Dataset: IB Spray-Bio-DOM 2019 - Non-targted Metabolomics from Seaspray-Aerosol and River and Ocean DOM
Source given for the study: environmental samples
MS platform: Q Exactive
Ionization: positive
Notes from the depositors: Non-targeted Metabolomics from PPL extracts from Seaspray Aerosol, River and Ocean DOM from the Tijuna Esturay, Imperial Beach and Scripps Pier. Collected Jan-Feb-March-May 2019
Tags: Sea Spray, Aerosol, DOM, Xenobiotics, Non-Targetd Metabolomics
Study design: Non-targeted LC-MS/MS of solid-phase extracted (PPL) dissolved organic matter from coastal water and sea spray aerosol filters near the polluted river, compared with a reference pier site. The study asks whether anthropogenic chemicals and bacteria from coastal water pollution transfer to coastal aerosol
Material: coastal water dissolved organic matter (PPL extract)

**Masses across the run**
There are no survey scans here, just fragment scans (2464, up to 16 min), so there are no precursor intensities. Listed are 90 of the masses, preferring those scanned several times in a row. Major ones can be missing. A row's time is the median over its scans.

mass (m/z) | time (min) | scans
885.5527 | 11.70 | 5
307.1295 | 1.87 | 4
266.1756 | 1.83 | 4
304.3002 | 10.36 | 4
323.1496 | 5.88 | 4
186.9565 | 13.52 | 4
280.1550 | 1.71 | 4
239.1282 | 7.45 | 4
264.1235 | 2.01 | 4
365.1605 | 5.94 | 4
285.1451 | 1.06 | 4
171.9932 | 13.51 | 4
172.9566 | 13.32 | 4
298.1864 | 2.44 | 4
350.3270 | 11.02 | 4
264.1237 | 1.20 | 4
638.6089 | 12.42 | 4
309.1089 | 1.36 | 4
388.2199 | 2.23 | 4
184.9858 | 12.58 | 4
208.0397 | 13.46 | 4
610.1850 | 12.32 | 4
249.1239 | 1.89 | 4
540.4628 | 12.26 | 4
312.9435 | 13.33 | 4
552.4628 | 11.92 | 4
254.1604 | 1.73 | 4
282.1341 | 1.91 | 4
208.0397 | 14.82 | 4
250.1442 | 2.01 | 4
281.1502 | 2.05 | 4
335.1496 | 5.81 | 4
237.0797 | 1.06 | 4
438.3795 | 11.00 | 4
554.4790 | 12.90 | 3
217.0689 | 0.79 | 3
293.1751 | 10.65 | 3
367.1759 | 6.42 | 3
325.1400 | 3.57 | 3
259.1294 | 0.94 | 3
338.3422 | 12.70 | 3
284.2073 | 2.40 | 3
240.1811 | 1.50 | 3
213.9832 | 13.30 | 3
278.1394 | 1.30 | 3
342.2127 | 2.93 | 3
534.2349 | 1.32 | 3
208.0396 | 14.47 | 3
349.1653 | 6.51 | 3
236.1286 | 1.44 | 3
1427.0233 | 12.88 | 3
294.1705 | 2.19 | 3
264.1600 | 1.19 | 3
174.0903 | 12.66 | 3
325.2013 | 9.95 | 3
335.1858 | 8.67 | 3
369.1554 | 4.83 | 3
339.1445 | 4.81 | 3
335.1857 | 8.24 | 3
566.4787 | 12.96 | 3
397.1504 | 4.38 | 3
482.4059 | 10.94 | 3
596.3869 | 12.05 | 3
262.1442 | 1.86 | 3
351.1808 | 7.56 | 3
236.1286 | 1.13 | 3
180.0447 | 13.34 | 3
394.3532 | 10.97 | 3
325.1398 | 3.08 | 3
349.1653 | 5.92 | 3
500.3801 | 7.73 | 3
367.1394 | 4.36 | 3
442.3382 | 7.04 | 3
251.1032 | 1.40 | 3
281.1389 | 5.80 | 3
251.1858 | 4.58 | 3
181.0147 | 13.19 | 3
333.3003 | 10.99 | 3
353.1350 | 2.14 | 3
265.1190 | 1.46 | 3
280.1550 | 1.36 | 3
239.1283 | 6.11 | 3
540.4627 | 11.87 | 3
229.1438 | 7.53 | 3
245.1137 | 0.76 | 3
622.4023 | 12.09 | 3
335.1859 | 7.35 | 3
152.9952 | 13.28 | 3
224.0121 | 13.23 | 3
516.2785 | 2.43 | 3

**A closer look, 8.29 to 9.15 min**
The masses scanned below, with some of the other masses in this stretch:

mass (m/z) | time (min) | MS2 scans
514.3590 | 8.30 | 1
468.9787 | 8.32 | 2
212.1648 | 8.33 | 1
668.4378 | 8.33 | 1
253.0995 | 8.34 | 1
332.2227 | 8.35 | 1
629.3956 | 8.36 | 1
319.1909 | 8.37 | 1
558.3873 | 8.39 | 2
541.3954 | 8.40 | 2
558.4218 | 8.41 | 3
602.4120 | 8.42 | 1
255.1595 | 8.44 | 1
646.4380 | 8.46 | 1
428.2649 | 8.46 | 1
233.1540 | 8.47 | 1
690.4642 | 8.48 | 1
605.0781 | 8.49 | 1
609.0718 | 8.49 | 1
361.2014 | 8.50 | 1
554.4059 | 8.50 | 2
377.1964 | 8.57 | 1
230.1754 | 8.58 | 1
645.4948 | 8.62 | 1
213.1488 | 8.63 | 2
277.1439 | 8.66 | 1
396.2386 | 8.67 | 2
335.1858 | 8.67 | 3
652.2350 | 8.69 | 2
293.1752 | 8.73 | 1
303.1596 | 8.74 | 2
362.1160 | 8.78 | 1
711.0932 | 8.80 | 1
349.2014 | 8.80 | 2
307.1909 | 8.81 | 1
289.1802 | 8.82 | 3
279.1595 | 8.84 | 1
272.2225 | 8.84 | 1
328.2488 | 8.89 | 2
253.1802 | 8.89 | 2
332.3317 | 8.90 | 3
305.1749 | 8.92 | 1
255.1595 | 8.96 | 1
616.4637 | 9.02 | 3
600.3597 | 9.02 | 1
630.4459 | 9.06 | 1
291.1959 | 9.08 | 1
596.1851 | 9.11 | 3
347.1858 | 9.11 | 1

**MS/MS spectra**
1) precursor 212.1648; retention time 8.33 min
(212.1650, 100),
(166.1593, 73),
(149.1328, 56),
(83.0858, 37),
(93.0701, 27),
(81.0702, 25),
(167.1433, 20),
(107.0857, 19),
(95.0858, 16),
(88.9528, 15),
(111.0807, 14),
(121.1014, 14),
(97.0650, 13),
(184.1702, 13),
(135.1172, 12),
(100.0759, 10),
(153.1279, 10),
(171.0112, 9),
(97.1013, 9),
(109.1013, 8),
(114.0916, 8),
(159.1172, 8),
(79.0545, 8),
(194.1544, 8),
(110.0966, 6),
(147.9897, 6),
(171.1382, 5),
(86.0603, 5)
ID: Composition C12H22NO2+; not identified further.
Peaks:
  212.1650 = precursor
  194.1544 = C12H20NO+ (loss of H2O)
  184.1702 = C11H22NO+ (loss of CO)
  171.1382 = C10H19O2+ (loss of C2H3N)
  167.1433 = C11H19O+ (loss of CH3NO)
  166.1593 = C11H20N+ (loss of CH2O2)
  159.1172 = C12H15+ (loss of 2 H2O + NH3)
  153.1279 = C10H17O+ (loss of C2H5NO)
  149.1328 = C11H17+ (loss of CH5NO2)
  135.1172 = C10H15+ (loss of C2H7NO2)
  121.1014 = C9H13+ (loss of C3H9NO2)
  114.0916 = C6H12NO+ (loss of C6H10O)
  111.0807 = C7H11O+
  110.0966 = C7H12N+
  109.1013 = C8H13+
  107.0857 = C8H11+
  100.0759 = C5H10NO+
  97.1013 = C7H13+
  97.0650 = C6H9O+
  95.0858 = C7H11+
  93.0701 = C7H9+
  86.0603 = C4H8NO+
  83.0858 = C6H11+
  81.0702 = C6H9+
  79.0545 = C6H7+

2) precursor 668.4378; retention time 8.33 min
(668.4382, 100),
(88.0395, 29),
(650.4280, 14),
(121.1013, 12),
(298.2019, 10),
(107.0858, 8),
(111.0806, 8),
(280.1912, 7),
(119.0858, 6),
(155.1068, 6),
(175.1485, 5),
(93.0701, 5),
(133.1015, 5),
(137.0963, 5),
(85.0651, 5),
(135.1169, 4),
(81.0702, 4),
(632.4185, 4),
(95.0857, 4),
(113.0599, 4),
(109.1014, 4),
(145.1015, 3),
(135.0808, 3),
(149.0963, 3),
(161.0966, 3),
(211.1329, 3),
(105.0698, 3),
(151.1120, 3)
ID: Composition C36H62NO10+; not identified further.
Peaks:
  668.4382 = precursor
  650.4280 = C36H60NO9+ (loss of H2O)
  632.4185 = C36H58NO8+ (loss of 2 H2O)
  298.2019 = C16H28NO4+
  280.1912 = C16H26NO3+
  211.1329 = C12H19O3+
  175.1485 = C13H19+
  161.0966 = C11H13O+
  155.1068 = C9H15O2+
  151.1120 = C10H15O+
  149.0963 = C10H13O+
  145.1015 = C11H13+
  137.0963 = C9H13O+
  135.1169 = C10H15+
  135.0808 = C9H11O+
  133.1015 = C10H13+
  121.1013 = C9H13+
  119.0858 = C9H11+
  113.0599 = C6H9O2+
  111.0806 = C7H11O+
  109.1014 = C8H13+
  107.0858 = C8H11+
  105.0698 = C8H9+
  95.0857 = C7H11+
  93.0701 = C7H9+
  88.0395 = C3H6NO2+
  85.0651 = C5H9O+
  81.0702 = C6H9+

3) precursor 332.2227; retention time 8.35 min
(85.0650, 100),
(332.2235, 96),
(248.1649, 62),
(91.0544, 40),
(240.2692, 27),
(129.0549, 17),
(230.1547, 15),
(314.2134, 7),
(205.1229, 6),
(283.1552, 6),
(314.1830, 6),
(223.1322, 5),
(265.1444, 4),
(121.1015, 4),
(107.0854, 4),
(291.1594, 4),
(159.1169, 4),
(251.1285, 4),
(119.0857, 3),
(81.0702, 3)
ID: Composition C20H30NO3+; not identified further.
Peaks:
  332.2235 = precursor
  248.1649 = C15H22NO2+ (loss of C5H8O)
  230.1547 = C15H20NO+
  205.1229 = C13H17O2+
  129.0549 = C6H9O3+
  121.1015 = C9H13+
  107.0854 = C8H11+
  91.0544 = C7H7+
  85.0650 = C5H9O+

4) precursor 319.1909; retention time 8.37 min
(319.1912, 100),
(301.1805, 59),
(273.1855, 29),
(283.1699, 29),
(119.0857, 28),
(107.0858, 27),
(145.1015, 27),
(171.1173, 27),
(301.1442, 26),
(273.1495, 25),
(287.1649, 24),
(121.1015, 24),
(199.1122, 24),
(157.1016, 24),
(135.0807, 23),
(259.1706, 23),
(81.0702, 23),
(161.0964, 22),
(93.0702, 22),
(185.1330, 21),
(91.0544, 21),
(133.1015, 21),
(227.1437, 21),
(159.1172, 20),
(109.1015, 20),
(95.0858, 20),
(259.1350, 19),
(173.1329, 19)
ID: Composition C19H27O4+; not identified further.
Peaks:
  319.1912 = precursor
  301.1805 = C19H25O3+ (loss of H2O)
  287.1649 = C18H23O3+ (loss of CH4O)
  283.1699 = C19H23O2+ (loss of 2 H2O)
  273.1855 = C18H25O2+ (loss of CH2O2)
  273.1495 = C17H21O3+ (loss of C2H6O)
  259.1706 = C17H23O2+ (loss of C2H4O2)
  227.1437 = C16H19O+ (loss of C3H8O3)
  199.1122 = C14H15O+
  185.1330 = C14H17+
  173.1329 = C13H17+
  171.1173 = C13H15+
  161.0964 = C11H13O+
  159.1172 = C12H15+
  157.1016 = C12H13+
  145.1015 = C11H13+
  135.0807 = C9H11O+
  133.1015 = C10H13+
  121.1015 = C9H13+
  119.0857 = C9H11+
  109.1015 = C8H13+
  107.0858 = C8H11+
  95.0858 = C7H11+
  93.0702 = C7H9+
  91.0544 = C7H7+
  81.0702 = C6H9+

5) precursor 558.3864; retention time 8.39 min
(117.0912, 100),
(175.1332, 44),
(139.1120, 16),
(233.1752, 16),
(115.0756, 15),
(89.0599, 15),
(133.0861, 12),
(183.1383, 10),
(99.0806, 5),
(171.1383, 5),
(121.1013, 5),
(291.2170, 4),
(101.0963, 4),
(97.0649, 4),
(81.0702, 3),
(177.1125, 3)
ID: Ion C26H56NO11+, likely [M+NH4]+ of C26H52O11; structure open.
Peaks:
  291.2170 = C15H31O5+
  233.1752 = C12H25O4+
  183.1383 = C11H19O2+
  175.1332 = C9H19O3+
  171.1383 = C10H19O2+
  139.1120 = C9H15O+
  133.0861 = C6H13O3+
  121.1013 = C9H13+
  117.0912 = C6H13O2+
  115.0756 = C6H11O2+
  101.0963 = C6H13O+
  99.0806 = C6H11O+
  89.0599 = C4H9O2+

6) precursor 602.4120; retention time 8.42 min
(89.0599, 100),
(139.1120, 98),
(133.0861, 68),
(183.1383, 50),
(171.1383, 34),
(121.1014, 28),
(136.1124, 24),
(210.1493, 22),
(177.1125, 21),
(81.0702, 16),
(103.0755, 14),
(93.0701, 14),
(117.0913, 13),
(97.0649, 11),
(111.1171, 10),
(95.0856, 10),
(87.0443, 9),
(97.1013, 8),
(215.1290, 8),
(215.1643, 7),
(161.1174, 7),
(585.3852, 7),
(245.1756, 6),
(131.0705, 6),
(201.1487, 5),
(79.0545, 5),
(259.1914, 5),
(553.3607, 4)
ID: Composition C28H60NO12+; not identified further.
Peaks:
  585.3852 = C28H57O12+ (loss of NH3)
  553.3607 = C27H53O11+
  259.1914 = C14H27O4+
  245.1756 = C13H25O4+
  215.1643 = C12H23O3+
  215.1290 = C11H19O4+
  210.1493 = C12H20NO2+
  201.1487 = C11H21O3+
  183.1383 = C11H19O2+
  177.1125 = C8H17O4+
  171.1383 = C10H19O2+
  161.1174 = C8H17O3+
  139.1120 = C9H15O+
  133.0861 = C6H13O3+
  131.0705 = C6H11O3+
  121.1014 = C9H13+
  117.0913 = C6H13O2+
  111.1171 = C8H15+
  103.0755 = C5H11O2+
  97.1013 = C7H13+
  97.0649 = C6H9O+
  95.0856 = C7H11+
  93.0701 = C7H9+
  89.0599 = C4H9O2+
  87.0443 = C4H7O2+
  81.0702 = C6H9+
  79.0545 = C6H7+

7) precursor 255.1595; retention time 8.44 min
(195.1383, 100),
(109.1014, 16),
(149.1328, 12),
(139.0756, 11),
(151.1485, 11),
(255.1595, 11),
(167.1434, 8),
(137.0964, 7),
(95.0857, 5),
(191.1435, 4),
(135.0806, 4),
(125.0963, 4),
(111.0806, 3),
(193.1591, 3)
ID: Composition C14H23O4+; not identified further.
Peaks:
  255.1595 = precursor
  195.1383 = C12H19O2+ (loss of C2H4O2)
  191.1435 = C13H19O+ (loss of CH2O2 + H2O)
  167.1434 = C11H19O+ (loss of C3H4O3)
  151.1485 = C11H19+
  149.1328 = C11H17+
  139.0756 = C8H11O2+
  137.0964 = C9H13O+
  135.0806 = C9H11O+
  125.0963 = C8H13O+
  109.1014 = C8H13+
  95.0857 = C7H11+

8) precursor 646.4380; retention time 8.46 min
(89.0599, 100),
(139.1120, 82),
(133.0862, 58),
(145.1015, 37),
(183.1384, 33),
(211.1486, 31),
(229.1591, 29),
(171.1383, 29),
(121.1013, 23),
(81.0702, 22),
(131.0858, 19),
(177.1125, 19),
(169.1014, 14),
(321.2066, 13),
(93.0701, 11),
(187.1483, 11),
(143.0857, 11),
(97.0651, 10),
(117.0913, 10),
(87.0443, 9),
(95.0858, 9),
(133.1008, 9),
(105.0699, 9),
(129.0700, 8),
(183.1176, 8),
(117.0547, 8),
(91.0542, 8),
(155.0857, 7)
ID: Ion C30H64NO13+, likely [M+NH4]+ of C30H60O13; structure open.
Peaks:
  321.2066 = C19H29O4+
  229.1591 = C16H21O+
  211.1486 = C16H19+
  187.1483 = C14H19+
  183.1384 = C11H19O2+
  183.1176 = C14H15+
  177.1125 = C8H17O4+
  171.1383 = C10H19O2+
  169.1014 = C13H13+
  155.0857 = C12H11+
  145.1015 = C11H13+
  143.0857 = C11H11+
  139.1120 = C9H15O+
  133.1008 = C10H13+
  133.0862 = C6H13O3+
  131.0858 = C10H11+
  129.0700 = C10H9+
  121.1013 = C9H13+
  117.0913 = C6H13O2+
  117.0547 = C5H9O3+
  105.0699 = C8H9+
  97.0651 = C6H9O+
  95.0858 = C7H11+
  93.0701 = C7H9+
  91.0542 = C7H7+
  89.0599 = C4H9O2+
  87.0443 = C4H7O2+
  81.0702 = C6H9+

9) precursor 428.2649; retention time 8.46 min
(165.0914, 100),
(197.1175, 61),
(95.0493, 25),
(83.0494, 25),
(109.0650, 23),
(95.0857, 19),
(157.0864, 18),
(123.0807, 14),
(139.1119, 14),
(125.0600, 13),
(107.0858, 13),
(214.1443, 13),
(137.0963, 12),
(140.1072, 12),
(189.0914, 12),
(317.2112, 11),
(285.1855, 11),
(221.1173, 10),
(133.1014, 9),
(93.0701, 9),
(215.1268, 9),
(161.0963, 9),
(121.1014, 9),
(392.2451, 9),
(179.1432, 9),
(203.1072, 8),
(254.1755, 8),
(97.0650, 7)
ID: Composition C22H38NO7+; not identified further.
Peaks:
  317.2112 = C20H29O3+
  285.1855 = C19H25O2+
  254.1755 = C14H24NO3+
  221.1173 = C13H17O3+
  214.1443 = C11H20NO3+
  203.1072 = C13H15O2+
  197.1175 = C11H17O3+
  189.0914 = C12H13O2+
  179.1432 = C12H19O+
  165.0914 = C10H13O2+
  161.0963 = C11H13O+
  157.0864 = C8H13O3+
  140.1072 = C8H14NO+
  139.1119 = C9H15O+
  137.0963 = C9H13O+
  133.1014 = C10H13+
  125.0600 = C7H9O2+
  123.0807 = C8H11O+
  121.1014 = C9H13+
  109.0650 = C7H9O+
  107.0858 = C8H11+
  97.0650 = C6H9O+
  95.0857 = C7H11+
  95.0493 = C6H7O+
  93.0701 = C7H9+
  83.0494 = C5H7O+

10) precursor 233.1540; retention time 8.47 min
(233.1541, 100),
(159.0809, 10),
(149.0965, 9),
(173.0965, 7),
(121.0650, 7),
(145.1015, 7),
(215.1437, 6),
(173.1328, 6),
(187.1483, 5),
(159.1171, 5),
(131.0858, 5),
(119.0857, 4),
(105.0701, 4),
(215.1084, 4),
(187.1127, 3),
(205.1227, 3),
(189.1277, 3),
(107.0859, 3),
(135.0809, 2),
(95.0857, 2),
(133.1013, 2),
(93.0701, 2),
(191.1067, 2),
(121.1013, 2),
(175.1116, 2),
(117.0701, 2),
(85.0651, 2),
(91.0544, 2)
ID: Composition C15H21O2+; not identified further.
Peaks:
  233.1541 = precursor
  215.1437 = C15H19O+ (loss of H2O)
  205.1227 = C13H17O2+ (loss of C2H4)
  191.1067 = C12H15O2+ (loss of C3H6)
  189.1277 = C13H17O+ (loss of C2H4O)
  187.1483 = C14H19+ (loss of CH2O2)
  187.1127 = C13H15O+ (loss of C2H6O)
  175.1116 = C12H15O+ (loss of C3H6O)
  173.1328 = C13H17+ (loss of C2H4O2)
  173.0965 = C12H13O+ (loss of C3H8O)
  159.1171 = C12H15+ (loss of C3H6O2)
  159.0809 = C11H11O+ (loss of C4H10O)
  149.0965 = C10H13O+ (loss of C5H8O)
  145.1015 = C11H13+ (loss of C4H8O2)
  135.0809 = C9H11O+ (loss of C6H10O)
  133.1013 = C10H13+
  131.0858 = C10H11+
  121.1013 = C9H13+
  121.0650 = C8H9O+
  119.0857 = C9H11+
  117.0701 = C9H9+
  107.0859 = C8H11+
  105.0701 = C8H9+
  95.0857 = C7H11+
  93.0701 = C7H9+
  91.0544 = C7H7+
  85.0651 = C5H9O+

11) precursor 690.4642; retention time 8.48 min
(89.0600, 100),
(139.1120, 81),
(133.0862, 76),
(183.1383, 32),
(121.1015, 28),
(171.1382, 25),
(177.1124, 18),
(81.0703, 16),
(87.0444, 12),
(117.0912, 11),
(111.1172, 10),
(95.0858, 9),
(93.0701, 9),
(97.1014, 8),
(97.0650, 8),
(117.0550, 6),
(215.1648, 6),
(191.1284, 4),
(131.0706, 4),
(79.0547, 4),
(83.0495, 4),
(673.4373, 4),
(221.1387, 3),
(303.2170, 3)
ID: Ion C32H68NO14+, likely [M+NH4]+ of C32H64O14; structure open.
Peaks:
  215.1648 = C12H23O3+
  191.1284 = C9H19O4+
  183.1383 = C11H19O2+
  177.1124 = C8H17O4+
  171.1382 = C10H19O2+
  139.1120 = C9H15O+
  133.0862 = C6H13O3+
  131.0706 = C6H11O3+
  121.1015 = C9H13+
  117.0912 = C6H13O2+
  117.0550 = C5H9O3+
  111.1172 = C8H15+
  97.1014 = C7H13+
  97.0650 = C6H9O+
  95.0858 = C7H11+
  93.0701 = C7H9+
  89.0600 = C4H9O2+
  87.0444 = C4H7O2+
  81.0703 = C6H9+
  79.0547 = C6H7+

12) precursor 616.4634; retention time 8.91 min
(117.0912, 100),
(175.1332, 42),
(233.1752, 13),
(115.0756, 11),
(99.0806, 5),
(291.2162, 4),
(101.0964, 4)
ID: [M+NH4]+ of C30H62O11: PPG (10), CC(O)COC(C)COC(C)COC(C)COC(C)COC(C)COC(C)COC(C)COC(C)COC(C)CO, or an isomer much like it.
Peaks:
  291.2162 = C15H31O5+
  233.1752 = C12H25O4+
  175.1332 = C9H19O3+
  117.0912 = C6H13O2+
  115.0756 = C6H11O2+
  99.0806 = C6H11O+
Chance of each structure for C30H62O11 [M+NH4]+:
  0.48 PPG (10), CC(O)COC(C)COC(C)COC(C)COC(C)COC(C)COC(C)COC(C)COC(C)COC(C)CO
  0.10 CC(O)COC(C)COC(C)COC(C)COC(C)COCC(C)OCC(C)OCC(C)OCC(C)OCC(C)O
  0.42 other

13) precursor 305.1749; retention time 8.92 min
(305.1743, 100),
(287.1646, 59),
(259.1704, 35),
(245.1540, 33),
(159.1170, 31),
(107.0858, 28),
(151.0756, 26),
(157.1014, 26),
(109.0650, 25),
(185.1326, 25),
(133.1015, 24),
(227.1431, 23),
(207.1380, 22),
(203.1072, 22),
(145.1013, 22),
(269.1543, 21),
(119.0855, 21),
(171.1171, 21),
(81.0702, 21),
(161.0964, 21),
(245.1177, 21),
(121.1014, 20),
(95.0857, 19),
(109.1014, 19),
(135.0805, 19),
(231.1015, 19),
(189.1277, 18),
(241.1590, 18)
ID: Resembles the [M+H]+ spectrum of parthenolide (C=C1C(=O)OC2C1CCC(C)=CCCC1(C)OC21, m/z 249.1485); the precursor differs by +C3H4O. Ion C18H25O4+, neutral C18H24O4. The link is tentative.
Peaks:
  305.1743 = precursor
  287.1646 = C18H23O3+ (loss of H2O)
  269.1543 = C18H21O2+ (loss of 2 H2O)
  259.1704 = C17H23O2+ (loss of CH2O2)
  245.1540 = C16H21O2+ (loss of C2H4O2)
  245.1177 = C15H17O3+ (loss of C3H8O)
  241.1590 = C17H21O+ (loss of CH2O2 + H2O)
  231.1015 = C14H15O3+ (loss of C4H10O)
  227.1431 = C16H19O+ (loss of C2H6O3)
  203.1072 = C13H15O2+
  189.1277 = C13H17O+
  185.1326 = C14H17+
  171.1171 = C13H15+
  161.0964 = C11H13O+
  159.1170 = C12H15+
  157.1014 = C12H13+
  151.0756 = C9H11O2+
  145.1013 = C11H13+
  135.0805 = C9H11O+
  133.1015 = C10H13+
  121.1014 = C9H13+
  119.0855 = C9H11+
  109.1014 = C8H13+
  109.0650 = C7H9O+
  107.0858 = C8H11+
  95.0857 = C7H11+
  81.0702 = C6H9+

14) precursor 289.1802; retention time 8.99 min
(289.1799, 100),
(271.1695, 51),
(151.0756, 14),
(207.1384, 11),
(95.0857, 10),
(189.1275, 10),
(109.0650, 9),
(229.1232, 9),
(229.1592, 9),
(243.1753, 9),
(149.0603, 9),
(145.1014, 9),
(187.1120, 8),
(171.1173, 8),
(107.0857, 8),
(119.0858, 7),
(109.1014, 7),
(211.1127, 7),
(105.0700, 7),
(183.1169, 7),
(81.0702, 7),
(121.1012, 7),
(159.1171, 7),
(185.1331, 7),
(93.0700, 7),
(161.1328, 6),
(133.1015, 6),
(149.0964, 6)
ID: Composition C18H25O3+; not identified further.
Peaks:
  289.1799 = precursor
  271.1695 = C18H23O2+ (loss of H2O)
  243.1753 = C17H23O+ (loss of CH2O2)
  229.1592 = C16H21O+ (loss of C2H4O2)
  229.1232 = C15H17O2+ (loss of C3H8O)
  211.1127 = C15H15O+
  207.1384 = C13H19O2+ (loss of C5H6O)
  189.1275 = C13H17O+
  187.1120 = C13H15O+
  185.1331 = C14H17+
  183.1169 = C14H15+
  171.1173 = C13H15+
  161.1328 = C12H17+
  159.1171 = C12H15+
  151.0756 = C9H11O2+
  149.0964 = C10H13O+
  149.0603 = C9H9O2+
  145.1014 = C11H13+
  133.1015 = C10H13+
  121.1012 = C9H13+
  119.0858 = C9H11+
  109.1014 = C8H13+
  109.0650 = C7H9O+
  107.0857 = C8H11+
  105.0700 = C8H9+
  95.0857 = C7H11+
  93.0700 = C7H9+
  81.0702 = C6H9+

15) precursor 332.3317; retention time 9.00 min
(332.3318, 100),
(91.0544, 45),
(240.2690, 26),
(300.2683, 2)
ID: [M]+ of C23H42N: Benzyl-dimethyl-tetradecylammonium, CCCCCCCCCCCCCC[N+](C)(C)Cc1ccccc1, or an isomer much like it.
Peaks:
  332.3318 = precursor
  240.2690 = C16H34N+ (loss of C7H8)
  91.0544 = C7H7+

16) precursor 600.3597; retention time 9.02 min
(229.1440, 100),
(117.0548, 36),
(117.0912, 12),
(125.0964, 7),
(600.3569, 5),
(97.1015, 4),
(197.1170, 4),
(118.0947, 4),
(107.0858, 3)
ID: Candidate ion formulas, none certain: C27H54NO13+, score 0.73. Top candidate: [M+NH4]+ of C27H50O13. Assuming C27H54NO13+: fragment formulas: 229.1440 C12H21O4+, 125.0964 C8H13O+, 117.0912 C6H13O2+, 117.0548 C5H9O3+. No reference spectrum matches.

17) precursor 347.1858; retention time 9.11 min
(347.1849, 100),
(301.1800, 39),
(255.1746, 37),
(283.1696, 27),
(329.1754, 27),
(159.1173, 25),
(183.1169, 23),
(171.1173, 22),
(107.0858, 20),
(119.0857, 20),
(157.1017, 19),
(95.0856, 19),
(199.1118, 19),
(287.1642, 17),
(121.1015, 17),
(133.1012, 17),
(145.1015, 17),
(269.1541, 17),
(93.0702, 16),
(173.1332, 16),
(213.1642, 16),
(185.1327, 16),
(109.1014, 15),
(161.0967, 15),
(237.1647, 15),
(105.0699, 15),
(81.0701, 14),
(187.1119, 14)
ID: Ion C20H27O5+, likely [M+H]+ of C20H26O5; structure open.
Peaks:
  347.1849 = precursor
  329.1754 = C20H25O4+ (loss of H2O)
  301.1800 = C19H25O3+ (loss of CH2O2)
  287.1642 = C18H23O3+ (loss of C2H4O2)
  283.1696 = C19H23O2+ (loss of CH2O2 + H2O)
  269.1541 = C18H21O2+ (loss of C2H6O3)
  255.1746 = C18H23O+ (loss of C2H4O4)
  237.1647 = C18H21+
  213.1642 = C16H21+
  199.1118 = C14H15O+
  187.1119 = C13H15O+
  185.1327 = C14H17+
  183.1169 = C14H15+
  173.1332 = C13H17+
  171.1173 = C13H15+
  161.0967 = C11H13O+
  159.1173 = C12H15+
  157.1017 = C12H13+
  145.1015 = C11H13+
  133.1012 = C10H13+
  121.1015 = C9H13+
  119.0857 = C9H11+
  109.1014 = C8H13+
  107.0858 = C8H11+
  105.0699 = C8H9+
  95.0856 = C7H11+
  93.0702 = C7H9+
  81.0701 = C6H9+

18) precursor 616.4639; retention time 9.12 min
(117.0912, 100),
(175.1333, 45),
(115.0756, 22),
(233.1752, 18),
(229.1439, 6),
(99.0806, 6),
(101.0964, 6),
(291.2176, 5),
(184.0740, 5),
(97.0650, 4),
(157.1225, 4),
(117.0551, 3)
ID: [M+NH4]+ of C30H62O11: PPG (10), CC(O)COC(C)COC(C)COC(C)COC(C)COC(C)COC(C)COC(C)COC(C)COC(C)CO, or an isomer much like it.
Peaks:
  291.2176 = C15H31O5+
  233.1752 = C12H25O4+
  229.1439 = C12H21O4+
  175.1333 = C9H19O3+
  117.0912 = C6H13O2+
  115.0756 = C6H11O2+
  101.0964 = C6H13O+
  99.0806 = C6H11O+
Chance of each structure for C30H62O11 [M+NH4]+:
  0.48 PPG (10), CC(O)COC(C)COC(C)COC(C)COC(C)COC(C)COC(C)COC(C)COC(C)COC(C)CO
  0.10 CC(O)COC(C)COC(C)COC(C)COC(C)COCC(C)OCC(C)OCC(C)OCC(C)OCC(C)O
  0.42 other

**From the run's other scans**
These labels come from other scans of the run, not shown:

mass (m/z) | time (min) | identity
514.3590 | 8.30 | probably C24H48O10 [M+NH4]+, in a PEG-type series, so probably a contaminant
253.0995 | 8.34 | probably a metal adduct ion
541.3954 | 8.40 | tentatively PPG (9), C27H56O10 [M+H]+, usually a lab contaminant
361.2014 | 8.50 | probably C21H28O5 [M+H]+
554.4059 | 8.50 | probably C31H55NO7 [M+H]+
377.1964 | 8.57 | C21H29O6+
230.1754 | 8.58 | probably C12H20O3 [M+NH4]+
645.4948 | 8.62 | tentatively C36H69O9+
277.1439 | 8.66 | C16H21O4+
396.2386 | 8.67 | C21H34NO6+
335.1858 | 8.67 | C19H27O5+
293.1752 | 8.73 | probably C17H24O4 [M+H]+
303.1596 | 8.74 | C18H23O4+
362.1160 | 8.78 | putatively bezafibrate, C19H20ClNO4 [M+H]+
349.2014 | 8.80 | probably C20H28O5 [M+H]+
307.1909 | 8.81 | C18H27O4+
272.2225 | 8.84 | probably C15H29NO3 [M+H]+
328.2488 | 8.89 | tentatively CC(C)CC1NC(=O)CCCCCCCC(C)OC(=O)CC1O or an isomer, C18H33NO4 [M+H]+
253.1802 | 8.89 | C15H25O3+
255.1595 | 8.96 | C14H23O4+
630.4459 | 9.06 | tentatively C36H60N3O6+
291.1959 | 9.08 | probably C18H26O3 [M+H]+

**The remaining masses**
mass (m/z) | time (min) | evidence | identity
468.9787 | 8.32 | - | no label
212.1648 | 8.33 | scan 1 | C12H22NO2+
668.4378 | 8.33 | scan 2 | C36H62NO10+
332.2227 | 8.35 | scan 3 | C20H30NO3+
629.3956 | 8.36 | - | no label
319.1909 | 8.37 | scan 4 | C19H27O4+
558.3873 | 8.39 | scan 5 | probably C26H52O11 [M+NH4]+, in a PEG-type series, so probably a contaminant
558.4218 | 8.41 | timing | probably [M+NH4]+ of the molecule that gives 541.3954 (tentatively PPG (9)), usually a lab contaminant
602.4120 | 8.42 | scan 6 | C28H60NO12+, in a PEG-type series, so probably a contaminant
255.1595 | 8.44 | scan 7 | C14H23O4+
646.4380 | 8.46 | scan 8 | probably C30H60O13 [M+NH4]+, in a PEG-type series, so probably a contaminant
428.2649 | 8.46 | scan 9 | C22H38NO7+
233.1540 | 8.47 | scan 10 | C15H21O2+
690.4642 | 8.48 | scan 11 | probably C32H64O14 [M+NH4]+, in a PEG-type series, so probably a contaminant
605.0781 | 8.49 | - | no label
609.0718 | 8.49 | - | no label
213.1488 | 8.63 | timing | probably [M+H]+ of the molecule that gives 230.1754 (C12H20O3)
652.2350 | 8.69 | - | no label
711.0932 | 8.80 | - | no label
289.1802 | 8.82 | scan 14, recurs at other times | C18H25O3+ (perhaps background, or a peak's tail)
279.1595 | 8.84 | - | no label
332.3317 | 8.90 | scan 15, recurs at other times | Benzyl-dimethyl-tetradecylammonium or an isomer, C23H42N [M]+, usually a lab contaminant (perhaps background, or a peak's tail)
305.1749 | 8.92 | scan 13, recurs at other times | probably C18H24O4 [M+H]+ (perhaps background, or a peak's tail)
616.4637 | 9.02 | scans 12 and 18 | PPG (10) or an isomer, C30H62O11 [M+NH4]+, usually a lab contaminant
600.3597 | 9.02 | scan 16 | no label
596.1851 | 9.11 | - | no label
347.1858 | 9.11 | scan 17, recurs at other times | probably C20H26O5 [M+H]+ (perhaps background, or a peak's tail)

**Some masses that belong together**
- At 8.40 min, 2 masses probably come from one molecule, tentatively PPG (9) (C27H56O10), usually a lab contaminant: 541.3954 [M+H]+ and 558.4218 [M+NH4]+.
- At 8.58 min, 2 masses probably come from one molecule, C12H20O3: 230.1754 [M+NH4]+ and 213.1488 [M+H]+.